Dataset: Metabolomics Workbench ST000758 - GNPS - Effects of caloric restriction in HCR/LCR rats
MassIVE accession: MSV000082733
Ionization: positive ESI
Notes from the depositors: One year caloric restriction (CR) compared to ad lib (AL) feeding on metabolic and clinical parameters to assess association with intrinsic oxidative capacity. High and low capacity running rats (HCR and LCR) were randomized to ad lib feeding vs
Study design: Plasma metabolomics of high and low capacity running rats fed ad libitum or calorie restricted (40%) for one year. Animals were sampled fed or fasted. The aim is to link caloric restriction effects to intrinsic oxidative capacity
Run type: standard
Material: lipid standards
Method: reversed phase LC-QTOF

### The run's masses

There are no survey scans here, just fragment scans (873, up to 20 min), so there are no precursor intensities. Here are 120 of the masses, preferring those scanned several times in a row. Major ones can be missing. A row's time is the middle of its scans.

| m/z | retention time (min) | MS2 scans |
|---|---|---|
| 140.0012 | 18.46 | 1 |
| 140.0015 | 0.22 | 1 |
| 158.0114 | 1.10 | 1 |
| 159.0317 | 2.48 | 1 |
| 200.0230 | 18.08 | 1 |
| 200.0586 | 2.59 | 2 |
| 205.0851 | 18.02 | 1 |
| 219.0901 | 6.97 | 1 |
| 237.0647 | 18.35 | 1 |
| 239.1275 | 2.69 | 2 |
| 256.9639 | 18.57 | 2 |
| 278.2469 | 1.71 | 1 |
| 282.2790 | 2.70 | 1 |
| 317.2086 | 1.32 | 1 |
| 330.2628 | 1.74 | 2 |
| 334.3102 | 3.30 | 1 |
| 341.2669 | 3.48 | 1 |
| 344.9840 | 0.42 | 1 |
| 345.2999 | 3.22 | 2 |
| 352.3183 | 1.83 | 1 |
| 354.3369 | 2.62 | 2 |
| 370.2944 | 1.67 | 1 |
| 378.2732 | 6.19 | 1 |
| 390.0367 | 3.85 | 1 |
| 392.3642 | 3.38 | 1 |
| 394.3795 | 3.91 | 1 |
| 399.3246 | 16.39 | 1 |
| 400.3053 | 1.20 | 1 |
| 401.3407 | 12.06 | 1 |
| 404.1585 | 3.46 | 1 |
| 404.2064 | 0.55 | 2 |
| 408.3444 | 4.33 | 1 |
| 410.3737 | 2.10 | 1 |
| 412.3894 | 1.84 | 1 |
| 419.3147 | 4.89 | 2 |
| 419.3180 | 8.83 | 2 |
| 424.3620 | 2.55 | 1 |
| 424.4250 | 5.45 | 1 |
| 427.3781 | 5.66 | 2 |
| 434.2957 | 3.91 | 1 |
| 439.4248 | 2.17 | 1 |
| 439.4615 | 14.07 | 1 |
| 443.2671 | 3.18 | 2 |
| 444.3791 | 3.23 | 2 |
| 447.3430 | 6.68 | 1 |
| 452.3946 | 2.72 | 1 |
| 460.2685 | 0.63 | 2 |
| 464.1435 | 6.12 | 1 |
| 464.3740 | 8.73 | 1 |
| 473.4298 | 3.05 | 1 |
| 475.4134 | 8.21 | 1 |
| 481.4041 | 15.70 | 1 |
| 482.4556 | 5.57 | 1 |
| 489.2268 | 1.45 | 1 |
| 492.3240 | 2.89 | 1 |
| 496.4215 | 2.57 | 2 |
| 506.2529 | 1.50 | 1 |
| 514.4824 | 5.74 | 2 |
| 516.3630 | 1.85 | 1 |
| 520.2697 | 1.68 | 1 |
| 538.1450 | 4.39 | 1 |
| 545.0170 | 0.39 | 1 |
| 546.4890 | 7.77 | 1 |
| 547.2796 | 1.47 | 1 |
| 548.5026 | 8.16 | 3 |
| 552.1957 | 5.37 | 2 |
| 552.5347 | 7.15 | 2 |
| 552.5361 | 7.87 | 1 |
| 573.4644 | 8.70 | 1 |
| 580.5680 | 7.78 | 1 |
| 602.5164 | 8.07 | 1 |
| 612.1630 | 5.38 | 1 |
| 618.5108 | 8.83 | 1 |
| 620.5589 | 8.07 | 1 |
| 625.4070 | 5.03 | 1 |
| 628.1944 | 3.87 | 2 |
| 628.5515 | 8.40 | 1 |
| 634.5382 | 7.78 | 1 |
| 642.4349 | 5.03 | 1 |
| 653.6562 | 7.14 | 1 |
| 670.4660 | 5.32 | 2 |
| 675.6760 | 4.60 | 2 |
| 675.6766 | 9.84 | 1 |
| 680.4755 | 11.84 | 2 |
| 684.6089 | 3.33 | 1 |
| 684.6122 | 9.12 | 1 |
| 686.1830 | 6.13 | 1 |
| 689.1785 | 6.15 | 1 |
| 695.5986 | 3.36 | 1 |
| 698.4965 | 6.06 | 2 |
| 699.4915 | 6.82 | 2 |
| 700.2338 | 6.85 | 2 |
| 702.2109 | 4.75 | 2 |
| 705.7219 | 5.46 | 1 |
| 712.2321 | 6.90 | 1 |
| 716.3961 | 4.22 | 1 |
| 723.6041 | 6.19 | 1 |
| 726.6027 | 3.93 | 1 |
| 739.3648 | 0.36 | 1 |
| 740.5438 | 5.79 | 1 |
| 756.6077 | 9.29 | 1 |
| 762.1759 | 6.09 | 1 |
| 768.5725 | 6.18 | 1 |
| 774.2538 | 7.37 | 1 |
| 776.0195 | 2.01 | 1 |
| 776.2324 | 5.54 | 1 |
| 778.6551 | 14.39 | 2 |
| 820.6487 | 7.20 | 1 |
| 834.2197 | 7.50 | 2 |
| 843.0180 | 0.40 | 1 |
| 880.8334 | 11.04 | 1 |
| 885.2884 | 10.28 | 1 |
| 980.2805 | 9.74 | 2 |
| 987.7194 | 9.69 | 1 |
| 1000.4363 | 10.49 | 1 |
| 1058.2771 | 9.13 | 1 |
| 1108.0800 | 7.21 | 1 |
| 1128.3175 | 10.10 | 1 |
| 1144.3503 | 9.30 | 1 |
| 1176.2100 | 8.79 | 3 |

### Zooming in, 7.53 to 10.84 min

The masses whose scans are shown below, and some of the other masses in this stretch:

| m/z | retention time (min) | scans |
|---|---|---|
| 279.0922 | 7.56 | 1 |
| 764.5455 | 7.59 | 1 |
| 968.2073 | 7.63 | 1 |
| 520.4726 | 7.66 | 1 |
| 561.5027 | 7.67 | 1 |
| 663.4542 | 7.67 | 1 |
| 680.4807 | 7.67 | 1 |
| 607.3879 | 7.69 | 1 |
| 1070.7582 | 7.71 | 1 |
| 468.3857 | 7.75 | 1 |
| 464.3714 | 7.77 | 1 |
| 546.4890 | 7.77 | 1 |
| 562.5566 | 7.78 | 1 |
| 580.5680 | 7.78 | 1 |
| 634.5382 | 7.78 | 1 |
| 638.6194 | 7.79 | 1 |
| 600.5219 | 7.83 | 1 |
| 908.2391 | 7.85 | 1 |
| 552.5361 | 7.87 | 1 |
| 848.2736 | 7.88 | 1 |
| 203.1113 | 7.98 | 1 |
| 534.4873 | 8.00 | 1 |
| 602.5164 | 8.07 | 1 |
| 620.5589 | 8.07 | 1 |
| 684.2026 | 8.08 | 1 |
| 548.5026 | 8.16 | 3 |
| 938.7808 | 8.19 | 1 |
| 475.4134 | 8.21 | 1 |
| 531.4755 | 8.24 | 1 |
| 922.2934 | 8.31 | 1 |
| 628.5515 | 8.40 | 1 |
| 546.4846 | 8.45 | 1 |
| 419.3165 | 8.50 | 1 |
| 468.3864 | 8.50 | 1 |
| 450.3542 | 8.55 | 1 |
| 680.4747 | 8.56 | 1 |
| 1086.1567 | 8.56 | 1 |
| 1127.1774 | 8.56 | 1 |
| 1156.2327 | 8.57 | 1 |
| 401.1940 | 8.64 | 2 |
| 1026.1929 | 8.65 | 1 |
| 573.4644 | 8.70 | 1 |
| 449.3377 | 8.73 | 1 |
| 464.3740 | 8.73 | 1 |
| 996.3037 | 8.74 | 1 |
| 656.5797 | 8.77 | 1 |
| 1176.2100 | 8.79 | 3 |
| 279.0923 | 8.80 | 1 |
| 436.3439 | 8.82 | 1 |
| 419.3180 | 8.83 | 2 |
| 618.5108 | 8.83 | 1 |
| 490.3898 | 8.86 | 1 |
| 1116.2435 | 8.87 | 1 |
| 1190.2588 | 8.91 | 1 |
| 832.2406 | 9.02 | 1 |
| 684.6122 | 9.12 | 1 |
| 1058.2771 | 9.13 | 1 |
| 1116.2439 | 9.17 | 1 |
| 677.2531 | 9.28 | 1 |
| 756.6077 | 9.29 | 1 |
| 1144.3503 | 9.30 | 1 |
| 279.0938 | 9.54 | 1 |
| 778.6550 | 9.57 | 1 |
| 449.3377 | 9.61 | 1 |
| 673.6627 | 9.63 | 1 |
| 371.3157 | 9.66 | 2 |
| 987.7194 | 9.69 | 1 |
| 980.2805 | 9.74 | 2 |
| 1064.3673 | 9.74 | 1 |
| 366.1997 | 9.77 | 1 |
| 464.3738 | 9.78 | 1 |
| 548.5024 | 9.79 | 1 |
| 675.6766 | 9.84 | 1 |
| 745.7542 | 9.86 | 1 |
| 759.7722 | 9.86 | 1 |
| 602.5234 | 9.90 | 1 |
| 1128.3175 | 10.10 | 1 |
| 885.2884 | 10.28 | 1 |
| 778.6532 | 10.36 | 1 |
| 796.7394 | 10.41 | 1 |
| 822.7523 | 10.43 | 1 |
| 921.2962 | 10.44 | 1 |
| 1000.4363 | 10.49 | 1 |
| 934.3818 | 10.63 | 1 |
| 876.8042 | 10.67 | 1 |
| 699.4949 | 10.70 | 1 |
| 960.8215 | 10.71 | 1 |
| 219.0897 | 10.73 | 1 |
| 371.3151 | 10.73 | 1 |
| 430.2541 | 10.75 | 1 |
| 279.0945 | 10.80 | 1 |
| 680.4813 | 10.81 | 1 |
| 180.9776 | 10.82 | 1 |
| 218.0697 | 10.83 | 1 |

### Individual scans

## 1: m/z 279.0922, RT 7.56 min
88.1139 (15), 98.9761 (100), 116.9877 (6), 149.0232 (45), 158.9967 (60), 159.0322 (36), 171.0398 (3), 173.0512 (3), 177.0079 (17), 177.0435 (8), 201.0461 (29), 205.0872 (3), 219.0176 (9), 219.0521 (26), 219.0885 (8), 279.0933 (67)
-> Likely metal adduct ion.

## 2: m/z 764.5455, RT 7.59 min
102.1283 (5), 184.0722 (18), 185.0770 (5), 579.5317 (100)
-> Fragments are those of a phosphatidylserine. Mass fits PS 34:0, C40H78NO10P, as [M+H]+. Sum composition; the individual chains are not resolved.
Peak assignments:
579.5317: C37H71O4+ (C3H8NO6P lost)
102.1283: C6H16N+

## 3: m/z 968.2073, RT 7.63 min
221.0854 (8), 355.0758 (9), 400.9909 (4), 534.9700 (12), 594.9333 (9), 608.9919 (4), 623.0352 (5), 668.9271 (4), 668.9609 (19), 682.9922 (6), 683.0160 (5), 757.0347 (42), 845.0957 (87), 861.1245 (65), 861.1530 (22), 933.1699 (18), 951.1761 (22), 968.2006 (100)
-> Neutral losses: NH3 to 951.1761, H2O + NH3 to 933.1699.

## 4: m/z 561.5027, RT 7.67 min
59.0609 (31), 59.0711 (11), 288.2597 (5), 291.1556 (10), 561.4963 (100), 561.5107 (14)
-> Ion formula probably C35H65N2O3+. Another ion of the same compound would help confirm this.
Peak assignments:
561.4963: C35H65N2O3+ precursor
59.0609: C2H7N2+

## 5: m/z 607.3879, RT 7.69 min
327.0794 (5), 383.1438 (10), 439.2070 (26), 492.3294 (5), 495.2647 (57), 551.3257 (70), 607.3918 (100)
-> Likely formula C38H55O4P ([M+H]+, ion C38H56O4P+).
Structure candidates for C38H55O4P [M+H]+, most likely first:
CC(C)(C)c1ccc(OP(=O)(Oc2ccc(C(C)(C)C)cc2C(C)(C)C)Oc2ccc(C(C)(C)C)cc2C(C)(C)C)cc1 (in silico): 16%
(2-tert-butylphenyl) bis(2,4-ditert-butylphenyl) phosphate, CC(C)(C)c1ccc(OP(=O)(Oc2ccccc2C(C)(C)C)Oc2ccc(C(C)(C)C)cc2C(C)(C)C)c(C(C)(C)C)c1: 4%
not listed: 80%
Peak assignments:
607.3918: C38H56O4P+ precursor
551.3257: C34H48O4P+ (C4H8 lost)
495.2647: C30H40O4P+ (C8H16 lost)

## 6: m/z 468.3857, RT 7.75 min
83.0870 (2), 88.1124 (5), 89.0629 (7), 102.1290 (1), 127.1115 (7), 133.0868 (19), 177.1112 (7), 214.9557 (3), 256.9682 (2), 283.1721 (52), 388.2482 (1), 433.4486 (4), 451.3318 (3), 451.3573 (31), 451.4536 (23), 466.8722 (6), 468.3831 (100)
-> Neutral losses: NH3 to 451.3573. Low-mass fragments fit 133.0868 C6H13O3+, 88.1124 C5H14N+.

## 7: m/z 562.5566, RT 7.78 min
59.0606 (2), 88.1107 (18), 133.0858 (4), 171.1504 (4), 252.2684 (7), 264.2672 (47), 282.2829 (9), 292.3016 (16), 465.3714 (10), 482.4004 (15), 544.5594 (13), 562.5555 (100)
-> Ion formula probably C37H72NO2+. Likely class: Sphingolipids.
Peak assignments:
562.5555: C37H72NO2+ precursor
292.3016: C20H38N+
264.2672: C18H34N+
252.2684: C17H34N+

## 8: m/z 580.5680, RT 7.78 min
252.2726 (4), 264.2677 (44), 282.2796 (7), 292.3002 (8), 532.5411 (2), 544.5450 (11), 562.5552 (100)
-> Cer 18:1;O2/19:0, C37H73NO3, [M+H]+; ceramide by its class-specific fragments. Double-bond positions are not determined.
Peak assignments:
562.5552: C37H72NO2+ (H2O lost)
544.5450: C37H70NO+ (2 H2O lost)
292.3002: C20H38N+
282.2796: C18H36NO+
264.2677: C18H34N+

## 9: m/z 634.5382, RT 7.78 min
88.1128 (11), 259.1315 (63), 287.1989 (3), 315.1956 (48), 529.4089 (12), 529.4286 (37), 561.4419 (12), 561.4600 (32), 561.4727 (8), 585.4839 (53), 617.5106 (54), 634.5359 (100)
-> Likely formula C39H68O5 ([M+NH4]+, ion C39H72NO5+). Likely class: Fatty Acyls.
Peak assignments:
634.5359: C39H72NO5+ precursor
617.5106: C39H69O5+ (NH3 lost)
585.4839: C38H65O4+
561.4727: C35H63NO4+•
315.1956: C20H27O3+
287.1989: C19H27O2+
259.1315: C16H19O3+

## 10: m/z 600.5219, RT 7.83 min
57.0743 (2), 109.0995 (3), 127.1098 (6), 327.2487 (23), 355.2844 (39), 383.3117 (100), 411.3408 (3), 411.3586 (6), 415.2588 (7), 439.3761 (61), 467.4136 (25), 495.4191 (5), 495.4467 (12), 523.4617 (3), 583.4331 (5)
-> The ion is best explained as C35H70NO6+.
Peak assignments:
467.4136: C32H53NO+•
439.3761: C27H51O4+ (C8H19NO2 lost)
355.2844: C21H39O4+

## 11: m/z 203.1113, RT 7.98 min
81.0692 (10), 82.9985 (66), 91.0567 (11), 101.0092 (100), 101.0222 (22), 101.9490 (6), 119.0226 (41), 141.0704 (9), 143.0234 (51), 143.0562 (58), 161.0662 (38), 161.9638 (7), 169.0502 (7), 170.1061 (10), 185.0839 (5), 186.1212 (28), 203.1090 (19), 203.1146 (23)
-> Low-mass fragments fit 81.0692 C6H9+.

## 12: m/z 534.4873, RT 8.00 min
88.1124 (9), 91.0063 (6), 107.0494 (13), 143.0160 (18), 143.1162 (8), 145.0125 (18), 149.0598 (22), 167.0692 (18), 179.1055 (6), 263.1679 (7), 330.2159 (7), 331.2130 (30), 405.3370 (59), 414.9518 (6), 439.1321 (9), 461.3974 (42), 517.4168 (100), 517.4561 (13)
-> Likely formula C34H60O3 ([M+NH4]+, ion C34H64NO3+).

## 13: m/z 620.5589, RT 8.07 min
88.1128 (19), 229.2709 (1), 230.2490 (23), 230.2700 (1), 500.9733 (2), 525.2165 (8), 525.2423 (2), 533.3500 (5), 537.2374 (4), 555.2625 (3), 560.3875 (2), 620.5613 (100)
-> Ion formula probably C39H74NO4+. Another ion of the same compound would help confirm this.
Peak assignments:
620.5613: C39H74NO4+ precursor
230.2490: C14H32NO+
88.1128: C5H14N+

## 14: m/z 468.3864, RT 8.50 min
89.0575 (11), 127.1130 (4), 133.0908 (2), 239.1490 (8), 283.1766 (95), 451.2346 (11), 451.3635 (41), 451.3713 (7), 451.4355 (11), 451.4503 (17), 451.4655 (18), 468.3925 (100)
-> Ion formula probably C24H54NO7+. This spectrum alone may not be enough to confirm it.
Peak assignments:
468.3925: C24H54NO7+ precursor
451.3635: C24H51O7+ (NH3 lost)
283.1766: C12H27O7+ (C12H27N lost)
239.1490: C10H23O6+

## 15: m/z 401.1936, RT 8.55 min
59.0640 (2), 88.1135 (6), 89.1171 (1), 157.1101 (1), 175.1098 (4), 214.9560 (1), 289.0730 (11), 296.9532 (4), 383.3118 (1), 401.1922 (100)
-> Likely formula C21H30O6 ([M+Na]+, ion C21H30NaO6+).

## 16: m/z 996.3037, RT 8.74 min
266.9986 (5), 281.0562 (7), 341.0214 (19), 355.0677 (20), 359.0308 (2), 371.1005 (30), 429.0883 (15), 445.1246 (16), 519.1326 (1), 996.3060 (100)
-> Likely siloxane background ion.

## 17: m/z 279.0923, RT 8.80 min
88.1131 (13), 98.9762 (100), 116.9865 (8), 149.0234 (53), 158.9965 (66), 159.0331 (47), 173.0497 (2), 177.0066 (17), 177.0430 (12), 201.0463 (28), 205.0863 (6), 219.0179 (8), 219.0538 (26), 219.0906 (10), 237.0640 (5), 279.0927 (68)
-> Composition C18H16OP+; not identified further. Much of the strong signal is not assigned to this ion.

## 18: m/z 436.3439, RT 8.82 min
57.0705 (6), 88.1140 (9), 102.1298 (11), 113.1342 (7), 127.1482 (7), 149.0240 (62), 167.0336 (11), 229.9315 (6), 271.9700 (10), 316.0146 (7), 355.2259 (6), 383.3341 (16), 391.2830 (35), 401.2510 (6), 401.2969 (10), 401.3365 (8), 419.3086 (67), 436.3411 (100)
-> Low-mass fragments fit 127.1482 C9H19+, 57.0705 C4H9+.

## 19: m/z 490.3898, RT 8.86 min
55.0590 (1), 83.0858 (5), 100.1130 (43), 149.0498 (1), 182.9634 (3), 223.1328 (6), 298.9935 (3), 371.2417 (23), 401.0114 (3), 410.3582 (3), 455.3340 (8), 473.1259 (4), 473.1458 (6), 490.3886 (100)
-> Ion formula probably C30H52NO4+. This spectrum alone may not be enough to confirm it.
Peak assignments:
490.3886: C30H52NO4+ precursor
223.1328: C13H19O3+
100.1130: C6H14N+
83.0858: C6H11+

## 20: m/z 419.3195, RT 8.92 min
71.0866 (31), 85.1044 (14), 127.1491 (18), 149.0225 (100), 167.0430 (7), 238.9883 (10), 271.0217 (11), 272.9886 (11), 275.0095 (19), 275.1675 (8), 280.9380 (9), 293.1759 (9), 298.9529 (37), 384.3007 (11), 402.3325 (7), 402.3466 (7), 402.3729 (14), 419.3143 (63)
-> Low-mass fragments fit 127.1491 C9H19+, 71.0866 C5H11+.

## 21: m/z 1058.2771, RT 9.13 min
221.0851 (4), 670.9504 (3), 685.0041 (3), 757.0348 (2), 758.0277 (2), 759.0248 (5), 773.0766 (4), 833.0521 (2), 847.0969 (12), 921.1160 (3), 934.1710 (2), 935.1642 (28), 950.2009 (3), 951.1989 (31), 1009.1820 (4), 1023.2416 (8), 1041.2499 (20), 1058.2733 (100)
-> Neutral losses: NH3 to 1041.2499, H2O + NH3 to 1023.2416.

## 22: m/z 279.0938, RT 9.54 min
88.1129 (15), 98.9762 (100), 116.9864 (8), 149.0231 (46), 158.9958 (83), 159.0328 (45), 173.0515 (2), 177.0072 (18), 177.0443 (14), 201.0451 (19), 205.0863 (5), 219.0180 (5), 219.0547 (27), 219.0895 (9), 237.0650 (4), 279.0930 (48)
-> Composition C18H16OP+; not identified further. Much of the strong signal is not assigned to this ion.

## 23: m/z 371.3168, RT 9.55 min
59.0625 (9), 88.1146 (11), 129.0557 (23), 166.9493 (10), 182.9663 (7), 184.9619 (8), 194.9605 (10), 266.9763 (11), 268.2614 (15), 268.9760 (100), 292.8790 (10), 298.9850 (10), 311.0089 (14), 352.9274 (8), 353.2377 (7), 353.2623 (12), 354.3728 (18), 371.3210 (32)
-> Likely formula C22H42O4 ([M+H]+, ion C22H43O4+).

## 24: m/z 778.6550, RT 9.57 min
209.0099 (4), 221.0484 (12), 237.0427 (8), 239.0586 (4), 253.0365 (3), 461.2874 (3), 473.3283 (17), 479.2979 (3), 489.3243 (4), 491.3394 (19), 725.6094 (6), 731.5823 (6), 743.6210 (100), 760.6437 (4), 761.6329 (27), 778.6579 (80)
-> Ion formula probably C47H88NO7+. This spectrum alone may not be enough to confirm it.
Peak assignments:
778.6579: C47H88NO7+ precursor
761.6329: C47H85O7+ (NH3 lost)
760.6437: C47H86NO6+ (H2O lost)
743.6210: C47H83O6+ (H2O + NH3 lost)
725.6094: C47H81O5+ (2 H2O + NH3 lost)

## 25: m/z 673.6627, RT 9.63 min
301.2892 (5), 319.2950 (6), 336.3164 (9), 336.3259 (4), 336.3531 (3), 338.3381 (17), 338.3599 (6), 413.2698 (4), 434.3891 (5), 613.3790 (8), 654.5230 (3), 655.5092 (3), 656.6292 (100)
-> Candidate ion formulas, none certain: C49H85+, score 0.14.

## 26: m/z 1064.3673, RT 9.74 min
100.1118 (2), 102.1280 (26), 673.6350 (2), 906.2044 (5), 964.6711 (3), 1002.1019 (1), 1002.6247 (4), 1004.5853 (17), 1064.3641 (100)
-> Low-mass fragments fit 102.1280 C6H16N+, 100.1118 C6H14N+.

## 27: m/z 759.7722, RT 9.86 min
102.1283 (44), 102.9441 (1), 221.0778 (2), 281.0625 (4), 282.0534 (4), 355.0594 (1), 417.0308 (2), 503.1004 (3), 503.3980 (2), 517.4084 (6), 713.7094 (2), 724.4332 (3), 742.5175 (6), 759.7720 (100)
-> Low-mass fragments fit 102.1283 C6H16N+. Candidate ion formulas, none certain: C50H99N2O2+, score 0.24.

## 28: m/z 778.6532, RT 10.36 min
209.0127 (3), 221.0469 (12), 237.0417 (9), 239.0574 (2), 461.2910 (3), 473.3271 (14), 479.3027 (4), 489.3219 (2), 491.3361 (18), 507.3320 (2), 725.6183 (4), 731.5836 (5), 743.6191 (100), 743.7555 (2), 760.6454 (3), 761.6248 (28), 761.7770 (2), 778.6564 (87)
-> Neutral losses: NH3 to 761.6248, H2O + NH3 to 743.6191.

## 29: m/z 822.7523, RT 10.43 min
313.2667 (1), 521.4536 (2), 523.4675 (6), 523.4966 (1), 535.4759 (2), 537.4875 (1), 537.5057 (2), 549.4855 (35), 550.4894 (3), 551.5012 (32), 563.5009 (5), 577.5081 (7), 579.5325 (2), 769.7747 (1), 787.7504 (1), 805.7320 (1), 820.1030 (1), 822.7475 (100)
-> Precursor ion composition C51H100NO6+; no structure assigned.
Peak assignments:
822.7475: C51H100NO6+ precursor
579.5325: C37H71O4+
577.5081: C36H67NO4+•
563.5009: C36H67O4+
551.5012: C35H67O4+
549.4855: C35H65O4+
521.4536: C33H61O4+

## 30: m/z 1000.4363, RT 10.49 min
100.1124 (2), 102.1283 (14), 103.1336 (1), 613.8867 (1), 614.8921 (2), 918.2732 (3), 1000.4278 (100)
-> Low-mass fragments fit 102.1283 C6H16N+, 100.1124 C6H14N+.

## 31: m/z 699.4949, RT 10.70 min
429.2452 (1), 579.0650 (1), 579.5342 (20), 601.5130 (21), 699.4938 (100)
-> Likely formula C37H73O8P ([M+Na]+, ion C37H73NaO8P+). Likely class: Glycerophospholipids.
Peak assignments:
699.4938: C37H73NaO8P+ precursor
601.5130: C37H70NaO4+ (H3PO4 lost)
579.5342: C35H72NaO4+ (C2HO4P lost)

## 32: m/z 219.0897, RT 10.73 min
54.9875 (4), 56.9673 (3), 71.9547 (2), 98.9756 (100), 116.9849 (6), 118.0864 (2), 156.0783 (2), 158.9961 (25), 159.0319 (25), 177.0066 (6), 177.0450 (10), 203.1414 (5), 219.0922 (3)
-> Likely metal adduct ion.

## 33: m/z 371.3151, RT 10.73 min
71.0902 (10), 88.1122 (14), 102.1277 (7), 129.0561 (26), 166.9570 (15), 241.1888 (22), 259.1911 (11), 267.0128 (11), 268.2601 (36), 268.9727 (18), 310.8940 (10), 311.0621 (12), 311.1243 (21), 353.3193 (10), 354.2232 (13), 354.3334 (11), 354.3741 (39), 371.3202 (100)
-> Low-mass fragments fit 102.1277 C6H16N+, 88.1122 C5H14N+.

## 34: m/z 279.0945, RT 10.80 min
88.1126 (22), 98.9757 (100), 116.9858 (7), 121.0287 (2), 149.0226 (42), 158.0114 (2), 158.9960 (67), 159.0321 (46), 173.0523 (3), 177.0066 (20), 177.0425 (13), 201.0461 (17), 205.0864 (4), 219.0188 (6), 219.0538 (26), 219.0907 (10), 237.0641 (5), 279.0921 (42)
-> Composition C18H16OP+; not identified further. Much of the strong signal is not assigned to this ion.

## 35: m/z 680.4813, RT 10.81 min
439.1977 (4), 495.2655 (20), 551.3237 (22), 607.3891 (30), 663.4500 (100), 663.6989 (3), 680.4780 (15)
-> Likely Tris(2,4-di-tert-butylphenyl)phosphate, CC(C)(C)c1ccc(OP(=O)(Oc2ccc(C(C)(C)C)cc2C(C)(C)C)Oc2ccc(C(C)(C)C)cc2C(C)(C)C)c(C(C)(C)C)c1 or a close isomer (C42H63O4P, [M+NH4]+). Likely class: Organic phosphoric acids and derivatives.
Structure candidates for C42H63O4P [M+NH4]+, most likely first:
Tris(2,4-di-tert-butylphenyl)phosphate, CC(C)(C)c1ccc(OP(=O)(Oc2ccc(C(C)(C)C)cc2C(C)(C)C)Oc2ccc(C(C)(C)C)cc2C(C)(C)C)c(C(C)(C)C)c1: 36%
tris(3,5-ditert-butylphenyl) phosphate, CC(C)(C)c1cc(OP(=O)(Oc2cc(C(C)(C)C)cc(C(C)(C)C)c2)Oc2cc(C(C)(C)C)cc(C(C)(C)C)c2)cc(C(C)(C)C)c1: 4%
not listed: 60%
Peak assignments:
680.4780: C42H67NO4P+ precursor
663.4500: C42H64O4P+ (NH3 lost)
607.3891: C38H56O4P+ (C4H11N lost)
495.2655: C30H40O4P+ (C12H27N lost)

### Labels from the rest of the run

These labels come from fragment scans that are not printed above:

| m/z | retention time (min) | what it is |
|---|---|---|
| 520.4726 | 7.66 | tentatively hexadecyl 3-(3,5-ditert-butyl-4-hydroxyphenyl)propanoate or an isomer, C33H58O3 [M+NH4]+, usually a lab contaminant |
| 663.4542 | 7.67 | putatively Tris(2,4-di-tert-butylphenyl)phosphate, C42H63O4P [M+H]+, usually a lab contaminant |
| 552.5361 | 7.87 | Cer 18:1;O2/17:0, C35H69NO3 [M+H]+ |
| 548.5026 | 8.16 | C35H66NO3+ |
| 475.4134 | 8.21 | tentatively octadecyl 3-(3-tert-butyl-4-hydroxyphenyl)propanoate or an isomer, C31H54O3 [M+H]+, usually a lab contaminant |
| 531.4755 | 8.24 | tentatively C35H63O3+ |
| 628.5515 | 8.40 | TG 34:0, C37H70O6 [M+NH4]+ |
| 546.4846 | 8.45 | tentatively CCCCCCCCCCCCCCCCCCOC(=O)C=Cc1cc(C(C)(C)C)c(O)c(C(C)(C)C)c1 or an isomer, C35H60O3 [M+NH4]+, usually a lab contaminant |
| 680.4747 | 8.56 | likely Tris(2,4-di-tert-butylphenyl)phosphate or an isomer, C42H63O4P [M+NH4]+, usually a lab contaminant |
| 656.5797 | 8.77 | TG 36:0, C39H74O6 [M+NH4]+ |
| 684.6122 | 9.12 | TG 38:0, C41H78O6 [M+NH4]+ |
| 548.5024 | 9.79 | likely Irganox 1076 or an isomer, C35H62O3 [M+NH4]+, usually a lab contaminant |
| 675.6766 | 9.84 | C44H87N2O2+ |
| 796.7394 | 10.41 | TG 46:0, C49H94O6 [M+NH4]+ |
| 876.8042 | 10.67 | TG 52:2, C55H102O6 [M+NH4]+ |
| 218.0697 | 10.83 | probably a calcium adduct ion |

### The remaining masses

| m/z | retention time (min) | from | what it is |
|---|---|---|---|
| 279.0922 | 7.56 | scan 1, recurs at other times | probably a metal adduct ion (perhaps background, or a peak's tail) |
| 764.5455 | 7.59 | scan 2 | PS 34:0, C40H78NO10P [M+H]+ |
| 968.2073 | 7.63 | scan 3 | not assigned |
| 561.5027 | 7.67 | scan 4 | tentatively C35H65N2O3+ |
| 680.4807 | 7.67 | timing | probably [M+NH4]+ of the molecule that gives 663.4542 (putatively Tris(2,4-di-tert-butylphenyl)phosphate), usually a lab contaminant |
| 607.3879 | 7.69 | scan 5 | probably C38H55O4P [M+H]+ |
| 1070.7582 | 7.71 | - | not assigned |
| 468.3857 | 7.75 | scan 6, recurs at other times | not assigned (perhaps background, or a peak's tail) |
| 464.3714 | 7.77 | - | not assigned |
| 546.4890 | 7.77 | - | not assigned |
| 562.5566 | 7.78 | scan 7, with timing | probably [M+H-H2O]+ of the molecule that gives 580.5680 (Cer 18:1;O2/19:0) |
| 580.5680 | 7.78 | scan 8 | Cer 18:1;O2/19:0, C37H73NO3 [M+H]+ |
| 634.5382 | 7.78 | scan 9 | probably C39H68O5 [M+NH4]+ |
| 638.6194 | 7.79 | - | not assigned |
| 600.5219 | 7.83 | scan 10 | C35H70NO6+ |
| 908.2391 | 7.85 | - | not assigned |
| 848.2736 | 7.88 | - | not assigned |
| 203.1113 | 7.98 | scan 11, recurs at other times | not assigned (perhaps background, or a peak's tail) |
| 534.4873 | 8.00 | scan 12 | probably C34H60O3 [M+NH4]+ |
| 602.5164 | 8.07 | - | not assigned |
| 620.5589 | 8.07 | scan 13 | tentatively C39H74NO4+ |
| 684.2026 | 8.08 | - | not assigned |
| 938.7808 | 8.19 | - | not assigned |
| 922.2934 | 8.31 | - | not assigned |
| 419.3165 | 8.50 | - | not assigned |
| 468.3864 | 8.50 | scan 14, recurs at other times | tentatively C24H54NO7+ (perhaps background, or a peak's tail) |
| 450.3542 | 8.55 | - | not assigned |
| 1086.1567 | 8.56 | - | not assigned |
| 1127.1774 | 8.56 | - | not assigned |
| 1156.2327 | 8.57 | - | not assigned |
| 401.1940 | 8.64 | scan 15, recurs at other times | probably C21H30O6 [M+Na]+ (perhaps background, or a peak's tail) |
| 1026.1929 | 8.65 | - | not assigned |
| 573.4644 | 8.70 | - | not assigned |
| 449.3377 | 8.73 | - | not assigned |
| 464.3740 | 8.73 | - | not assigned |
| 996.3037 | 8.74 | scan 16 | probably a siloxane background ion |
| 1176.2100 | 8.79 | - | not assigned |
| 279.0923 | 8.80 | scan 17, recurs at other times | probably C18H16OP+ (the spectrum may be mixed) (perhaps background, or a peak's tail) |
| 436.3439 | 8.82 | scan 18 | not assigned |
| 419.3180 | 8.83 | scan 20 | not assigned |
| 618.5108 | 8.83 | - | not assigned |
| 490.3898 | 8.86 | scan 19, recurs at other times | tentatively C30H52NO4+ (perhaps background, or a peak's tail) |
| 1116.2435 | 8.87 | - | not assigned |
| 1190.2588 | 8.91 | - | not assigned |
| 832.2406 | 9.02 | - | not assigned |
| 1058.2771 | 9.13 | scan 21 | not assigned |
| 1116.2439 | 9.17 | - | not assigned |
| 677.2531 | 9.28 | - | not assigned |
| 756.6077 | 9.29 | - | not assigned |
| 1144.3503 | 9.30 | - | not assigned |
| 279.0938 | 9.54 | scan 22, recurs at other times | probably C18H16OP+ (the spectrum may be mixed) (perhaps background, or a peak's tail) |
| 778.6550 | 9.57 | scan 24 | tentatively C47H88NO7+ |
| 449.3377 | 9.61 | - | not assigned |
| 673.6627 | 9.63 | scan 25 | not assigned |
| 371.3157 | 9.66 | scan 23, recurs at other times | probably C22H42O4 [M+H]+ (perhaps background, or a peak's tail) |
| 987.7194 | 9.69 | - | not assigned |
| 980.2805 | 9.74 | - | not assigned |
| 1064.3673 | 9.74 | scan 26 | not assigned |
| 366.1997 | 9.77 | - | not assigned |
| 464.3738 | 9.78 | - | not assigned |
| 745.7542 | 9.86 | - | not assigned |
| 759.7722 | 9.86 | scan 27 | not assigned |
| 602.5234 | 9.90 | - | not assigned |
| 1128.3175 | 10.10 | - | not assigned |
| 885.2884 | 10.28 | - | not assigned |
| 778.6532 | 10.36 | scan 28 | not assigned |
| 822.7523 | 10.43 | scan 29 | C51H100NO6+ |
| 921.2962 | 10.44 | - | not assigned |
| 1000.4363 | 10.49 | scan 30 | not assigned |
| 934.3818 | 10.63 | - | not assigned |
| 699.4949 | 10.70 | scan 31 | probably C37H73O8P [M+Na]+ |
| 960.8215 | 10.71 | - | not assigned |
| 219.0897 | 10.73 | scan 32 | probably a metal adduct ion |
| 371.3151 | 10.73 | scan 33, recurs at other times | not assigned (perhaps background, or a peak's tail) |
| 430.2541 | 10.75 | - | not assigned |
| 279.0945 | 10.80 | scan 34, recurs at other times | probably C18H16OP+ (the spectrum may be mixed) (perhaps background, or a peak's tail) |
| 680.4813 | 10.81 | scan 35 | likely Tris(2,4-di-tert-butylphenyl)phosphate or an isomer, C42H63O4P [M+NH4]+, usually a lab contaminant |
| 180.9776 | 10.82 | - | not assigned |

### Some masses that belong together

- At 7.67 min, 2 masses probably come from one molecule, putatively Tris(2,4-di-tert-butylphenyl)phosphate (C42H63O4P), usually a lab contaminant: 663.4542 [M+H]+ and 680.4807 [M+NH4]+.
- At 7.78 min, 2 masses probably come from one molecule, Cer 18:1;O2/19:0 (C37H73NO3): 580.5680 [M+H]+ and 562.5566 [M+H-H2O]+.